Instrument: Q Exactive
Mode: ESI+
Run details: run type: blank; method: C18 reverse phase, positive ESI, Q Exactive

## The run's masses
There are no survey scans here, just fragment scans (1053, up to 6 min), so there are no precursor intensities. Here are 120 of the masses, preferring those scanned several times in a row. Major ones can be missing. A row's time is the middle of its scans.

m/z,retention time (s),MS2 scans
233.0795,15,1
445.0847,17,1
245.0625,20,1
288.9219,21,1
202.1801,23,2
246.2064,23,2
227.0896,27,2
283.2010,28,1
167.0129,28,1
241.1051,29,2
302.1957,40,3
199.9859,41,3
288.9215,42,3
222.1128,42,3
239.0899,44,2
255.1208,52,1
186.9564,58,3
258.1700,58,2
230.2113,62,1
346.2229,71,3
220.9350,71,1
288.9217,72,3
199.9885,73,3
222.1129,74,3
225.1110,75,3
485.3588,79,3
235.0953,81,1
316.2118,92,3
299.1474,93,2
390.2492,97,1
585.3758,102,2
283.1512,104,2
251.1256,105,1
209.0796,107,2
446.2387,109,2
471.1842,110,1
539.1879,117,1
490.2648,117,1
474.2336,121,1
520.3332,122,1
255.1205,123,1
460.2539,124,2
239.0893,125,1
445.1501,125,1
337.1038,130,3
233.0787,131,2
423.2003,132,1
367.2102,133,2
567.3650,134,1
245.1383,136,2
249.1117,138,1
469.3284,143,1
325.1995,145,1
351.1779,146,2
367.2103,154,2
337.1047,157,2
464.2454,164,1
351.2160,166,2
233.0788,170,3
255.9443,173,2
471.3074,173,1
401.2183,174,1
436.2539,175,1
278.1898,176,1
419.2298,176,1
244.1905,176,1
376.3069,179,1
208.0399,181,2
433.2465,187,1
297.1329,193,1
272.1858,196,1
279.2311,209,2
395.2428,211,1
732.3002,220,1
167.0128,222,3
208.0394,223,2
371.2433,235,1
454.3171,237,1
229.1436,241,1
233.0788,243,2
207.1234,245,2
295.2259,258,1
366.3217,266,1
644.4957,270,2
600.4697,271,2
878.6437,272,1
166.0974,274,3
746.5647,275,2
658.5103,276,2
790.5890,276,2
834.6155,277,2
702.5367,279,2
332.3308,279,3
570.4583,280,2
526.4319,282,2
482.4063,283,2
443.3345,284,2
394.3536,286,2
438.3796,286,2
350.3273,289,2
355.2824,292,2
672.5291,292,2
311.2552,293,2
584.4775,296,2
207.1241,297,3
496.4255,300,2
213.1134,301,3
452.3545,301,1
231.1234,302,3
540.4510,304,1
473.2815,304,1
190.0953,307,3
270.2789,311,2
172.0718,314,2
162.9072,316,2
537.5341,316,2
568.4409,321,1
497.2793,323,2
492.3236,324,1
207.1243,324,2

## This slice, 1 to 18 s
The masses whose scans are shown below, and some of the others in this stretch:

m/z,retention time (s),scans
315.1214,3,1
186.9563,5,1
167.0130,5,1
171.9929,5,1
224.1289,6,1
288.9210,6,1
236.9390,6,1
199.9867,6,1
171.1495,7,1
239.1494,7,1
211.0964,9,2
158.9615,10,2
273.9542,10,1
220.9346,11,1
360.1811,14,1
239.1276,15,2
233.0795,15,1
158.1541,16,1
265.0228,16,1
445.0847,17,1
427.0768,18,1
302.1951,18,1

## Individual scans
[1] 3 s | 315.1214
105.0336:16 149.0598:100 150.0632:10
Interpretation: Assigned product ions: 149.0598 C9H9O2+, 105.0336 C7H5O+. Likely Diethylene glycol dibenzoate, O=C(OCCOCCOC(=O)c1ccccc1)c1ccccc1 (C18H18O5, [M+H]+). Estimated probability 0.84.
Chance of each structure for C18H18O5 [M+H]+:
- Diethylene glycol dibenzoate, O=C(OCCOCCOC(=O)c1ccccc1)c1ccccc1 0.84
- not listed 0.16

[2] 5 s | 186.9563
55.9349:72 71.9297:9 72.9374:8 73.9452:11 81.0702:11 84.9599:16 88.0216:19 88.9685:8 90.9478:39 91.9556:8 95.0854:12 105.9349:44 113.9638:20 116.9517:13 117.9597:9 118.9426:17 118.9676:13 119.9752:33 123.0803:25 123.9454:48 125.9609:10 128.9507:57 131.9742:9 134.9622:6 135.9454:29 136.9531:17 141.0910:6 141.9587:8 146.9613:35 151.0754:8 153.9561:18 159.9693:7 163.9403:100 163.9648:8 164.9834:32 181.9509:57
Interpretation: Reads as inorganic or metal-containing ion. Estimated probability 0.80.

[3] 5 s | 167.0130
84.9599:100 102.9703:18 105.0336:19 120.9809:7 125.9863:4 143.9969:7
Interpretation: Reads as inorganic or metal-containing ion. Estimated probability 0.80.

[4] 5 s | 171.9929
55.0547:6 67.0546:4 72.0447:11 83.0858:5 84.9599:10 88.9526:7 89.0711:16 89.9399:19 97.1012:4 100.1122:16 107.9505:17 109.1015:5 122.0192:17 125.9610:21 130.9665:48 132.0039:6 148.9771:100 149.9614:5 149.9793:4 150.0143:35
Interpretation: Reads as inorganic or metal-containing ion. Estimated probability 0.80.

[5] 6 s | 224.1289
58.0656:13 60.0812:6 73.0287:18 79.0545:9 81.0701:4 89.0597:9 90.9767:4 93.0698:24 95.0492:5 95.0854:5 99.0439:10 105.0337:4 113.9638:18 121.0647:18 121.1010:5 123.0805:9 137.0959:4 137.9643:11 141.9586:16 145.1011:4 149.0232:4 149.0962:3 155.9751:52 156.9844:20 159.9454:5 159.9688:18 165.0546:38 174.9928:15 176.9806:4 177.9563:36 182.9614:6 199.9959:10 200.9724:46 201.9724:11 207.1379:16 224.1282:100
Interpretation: Ion formula probably C12H18NO3+. The call may need more than this one scan. Much of the strong signal is not assigned to this ion.

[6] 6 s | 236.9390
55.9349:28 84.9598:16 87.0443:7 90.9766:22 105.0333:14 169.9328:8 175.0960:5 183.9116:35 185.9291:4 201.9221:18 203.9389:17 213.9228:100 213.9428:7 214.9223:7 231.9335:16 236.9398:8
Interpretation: Reads as inorganic or metal-containing ion. Estimated probability 0.80.

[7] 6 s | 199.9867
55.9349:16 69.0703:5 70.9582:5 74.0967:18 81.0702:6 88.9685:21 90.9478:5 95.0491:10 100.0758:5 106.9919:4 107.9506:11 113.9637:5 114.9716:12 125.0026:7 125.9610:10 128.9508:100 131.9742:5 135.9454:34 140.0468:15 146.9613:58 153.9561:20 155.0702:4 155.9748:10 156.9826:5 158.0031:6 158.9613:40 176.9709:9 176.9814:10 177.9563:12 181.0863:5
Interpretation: Reads as inorganic or metal-containing ion. Estimated probability 0.80.

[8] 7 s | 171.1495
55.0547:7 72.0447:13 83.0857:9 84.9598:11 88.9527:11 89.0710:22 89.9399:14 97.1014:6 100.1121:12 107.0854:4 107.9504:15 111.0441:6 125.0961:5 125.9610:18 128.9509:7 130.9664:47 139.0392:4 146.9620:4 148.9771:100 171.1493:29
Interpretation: Fragment formulas: 100.1121 C6H14N+, 89.0710 C3H9N2O+, 83.0857 C6H11+, 72.0447 C3H6NO+. Ion formula probably C9H19N2O+. Much of the strong signal is not assigned to this ion.

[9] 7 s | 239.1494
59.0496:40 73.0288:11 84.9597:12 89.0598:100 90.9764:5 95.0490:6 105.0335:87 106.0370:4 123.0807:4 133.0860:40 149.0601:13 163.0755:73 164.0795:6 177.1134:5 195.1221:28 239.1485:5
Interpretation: Peaks explained: 105.0335 C7H5O+, 89.0598 C4H9O2+. [M+H]+ of C10H22O6; best candidate, uncertain: pentaethylene glycol, OCCOCCOCCOCCOCCO. Estimated probability 0.54. Class: Organooxygen compounds.
Chance of each structure for C10H22O6 [M+H]+:
- pentaethylene glycol, OCCOCCOCCOCCOCCO 0.54
- not listed 0.46

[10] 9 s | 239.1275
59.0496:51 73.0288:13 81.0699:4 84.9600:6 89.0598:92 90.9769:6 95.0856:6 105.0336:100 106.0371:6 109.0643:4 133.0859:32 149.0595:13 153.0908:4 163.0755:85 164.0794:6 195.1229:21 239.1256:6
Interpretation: Fragment formulas: 163.0755 C10H11O2+, 105.0336 C7H5O+, 89.0598 C4H9O2+. C13H19O4+; most likely C13H18O4 as [M+H]+. No structure assigned. Estimated probability 0.93.
Chance of each structure for C13H18O4 [M+H]+:
- 2-[2-(2-methoxyethoxy)ethoxy]-1-phenylethanone, COCCOCCOCC(=O)c1ccccc1 0.14
- 1-(2-hydroxypropoxy)propan-2-yl benzoate, CC(O)COCC(C)OC(=O)c1ccccc1 0.09
- not listed 0.77

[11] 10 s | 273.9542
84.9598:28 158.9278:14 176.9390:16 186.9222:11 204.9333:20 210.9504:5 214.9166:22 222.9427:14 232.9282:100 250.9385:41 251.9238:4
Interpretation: Reads as inorganic or metal-containing ion. Estimated probability 0.80.

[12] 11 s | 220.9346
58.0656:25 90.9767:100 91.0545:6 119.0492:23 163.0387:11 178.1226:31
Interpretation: Unknown.

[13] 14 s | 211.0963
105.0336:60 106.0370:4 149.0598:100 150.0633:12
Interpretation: Peaks explained: 149.0598 C9H9O2+, 105.0336 C7H5O+. [M+H]+ of C11H14O4; best candidate, uncertain: 2-(2-Hydroxyethoxy)ethyl benzoate, O=C(OCCOCCO)c1ccccc1. Estimated probability 0.62.
Chance of each structure for C11H14O4 [M+H]+:
- 2-(2-Hydroxyethoxy)ethyl benzoate, O=C(OCCOCCO)c1ccccc1 0.62
- not listed 0.38

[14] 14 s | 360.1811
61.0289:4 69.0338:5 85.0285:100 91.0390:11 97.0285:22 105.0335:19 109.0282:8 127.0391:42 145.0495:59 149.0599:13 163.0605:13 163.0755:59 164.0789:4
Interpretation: Tentatively Di(propylene glycol) dibenzoate, CC(COCC(C)OC(=O)c1ccccc1)OC(=O)c1ccccc1 or a related isomer (C20H22O5, [M+NH4]+). A better scan would help confirm this. Estimated probability 0.61.
Chance of each structure for C20H22O5 [M+NH4]+:
- Di(propylene glycol) dibenzoate, CC(COCC(C)OC(=O)c1ccccc1)OC(=O)c1ccccc1 0.29
- 2-(2-benzoyloxypropoxy)propyl benzoate, CC(COC(=O)c1ccccc1)OCC(C)OC(=O)c1ccccc1 0.15
- 2-(1-benzoyloxypropan-2-yloxy)propyl benzoate, CC(COC(=O)c1ccccc1)OC(C)COC(=O)c1ccccc1 0.08
- 3-(3-benzoyloxypropoxy)propyl benzoate, O=C(OCCCOCCCOC(=O)c1ccccc1)c1ccccc1 0.04
- not listed 0.44

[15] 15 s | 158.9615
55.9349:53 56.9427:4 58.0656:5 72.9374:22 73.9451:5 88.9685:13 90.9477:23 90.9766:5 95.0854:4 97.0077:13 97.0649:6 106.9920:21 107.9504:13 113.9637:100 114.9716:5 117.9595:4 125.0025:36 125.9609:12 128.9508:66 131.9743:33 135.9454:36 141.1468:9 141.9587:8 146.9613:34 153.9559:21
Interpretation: Reads as salt cluster ion. Estimated probability 0.80.

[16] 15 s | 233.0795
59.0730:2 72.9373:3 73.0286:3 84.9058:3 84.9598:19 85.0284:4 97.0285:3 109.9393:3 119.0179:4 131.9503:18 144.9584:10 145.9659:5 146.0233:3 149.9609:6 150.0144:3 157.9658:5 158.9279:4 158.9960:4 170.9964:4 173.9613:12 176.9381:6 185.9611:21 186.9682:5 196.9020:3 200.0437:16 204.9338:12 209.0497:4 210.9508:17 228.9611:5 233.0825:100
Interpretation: Reads as inorganic or metal-containing ion. A better scan would help confirm this. Estimated probability 0.78.

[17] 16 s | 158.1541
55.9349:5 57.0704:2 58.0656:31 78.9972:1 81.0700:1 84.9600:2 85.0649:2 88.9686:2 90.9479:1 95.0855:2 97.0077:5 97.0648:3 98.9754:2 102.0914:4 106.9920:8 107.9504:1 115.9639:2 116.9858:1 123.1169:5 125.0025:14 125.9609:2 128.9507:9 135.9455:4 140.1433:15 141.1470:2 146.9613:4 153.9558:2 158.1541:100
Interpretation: Fragment formulas: 140.1433 C9H18N+, 123.1169 C9H15+, 58.0656 C3H8N+. C9H20NO+; most likely C9H19NO as [M+H]+. No structure assigned. Estimated probability 0.91. Class: Piperidines.
Chance of each structure for C9H19NO [M+H]+:
- 2,2,6,6-Tetramethyl-4-piperidinol, CC1(C)CC(O)CC(C)(C)N1 0.50
- 6-ethyl-2,2-dimethylpiperidin-4-ol, CCC1CC(O)CC(C)(C)N1 0.03
- not listed 0.47

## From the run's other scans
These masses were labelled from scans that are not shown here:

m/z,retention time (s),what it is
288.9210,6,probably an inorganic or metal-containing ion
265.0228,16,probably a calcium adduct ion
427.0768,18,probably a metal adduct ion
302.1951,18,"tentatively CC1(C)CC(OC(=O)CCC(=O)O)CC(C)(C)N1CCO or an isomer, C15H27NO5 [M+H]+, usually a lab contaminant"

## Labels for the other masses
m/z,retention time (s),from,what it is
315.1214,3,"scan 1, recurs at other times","likely Diethylene glycol dibenzoate, C18H18O5 [M+H]+, usually a lab contaminant (perhaps background, or a peak's tail)"
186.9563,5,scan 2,probably an inorganic or metal-containing ion
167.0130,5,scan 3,probably an inorganic or metal-containing ion
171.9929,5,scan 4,probably an inorganic or metal-containing ion
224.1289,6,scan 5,tentatively C12H18NO3+ (the spectrum may be mixed)
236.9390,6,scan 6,probably an inorganic or metal-containing ion
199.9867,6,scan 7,probably an inorganic or metal-containing ion
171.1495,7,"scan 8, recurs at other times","tentatively C9H19N2O+ (the spectrum may be mixed) (perhaps background, or a peak's tail)"
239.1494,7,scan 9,"tentatively pentaethylene glycol, C10H22O6 [M+H]+, usually a lab contaminant"
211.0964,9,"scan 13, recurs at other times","tentatively 2-(2-Hydroxyethoxy)ethyl benzoate, C11H14O4 [M+H]+, usually a lab contaminant (perhaps background, or a peak's tail)"
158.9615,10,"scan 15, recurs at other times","probably a salt cluster ion (perhaps background, or a peak's tail)"
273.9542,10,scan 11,probably an inorganic or metal-containing ion
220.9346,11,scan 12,unknown
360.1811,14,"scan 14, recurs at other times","tentatively Di(propylene glycol) dibenzoate or an isomer, C20H22O5 [M+NH4]+, usually a lab contaminant (perhaps background, or a peak's tail)"
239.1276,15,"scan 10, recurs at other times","probably C13H18O4 [M+H]+ (perhaps background, or a peak's tail)"
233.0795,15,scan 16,probably an inorganic or metal-containing ion
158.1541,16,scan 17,probably C9H19NO [M+H]+
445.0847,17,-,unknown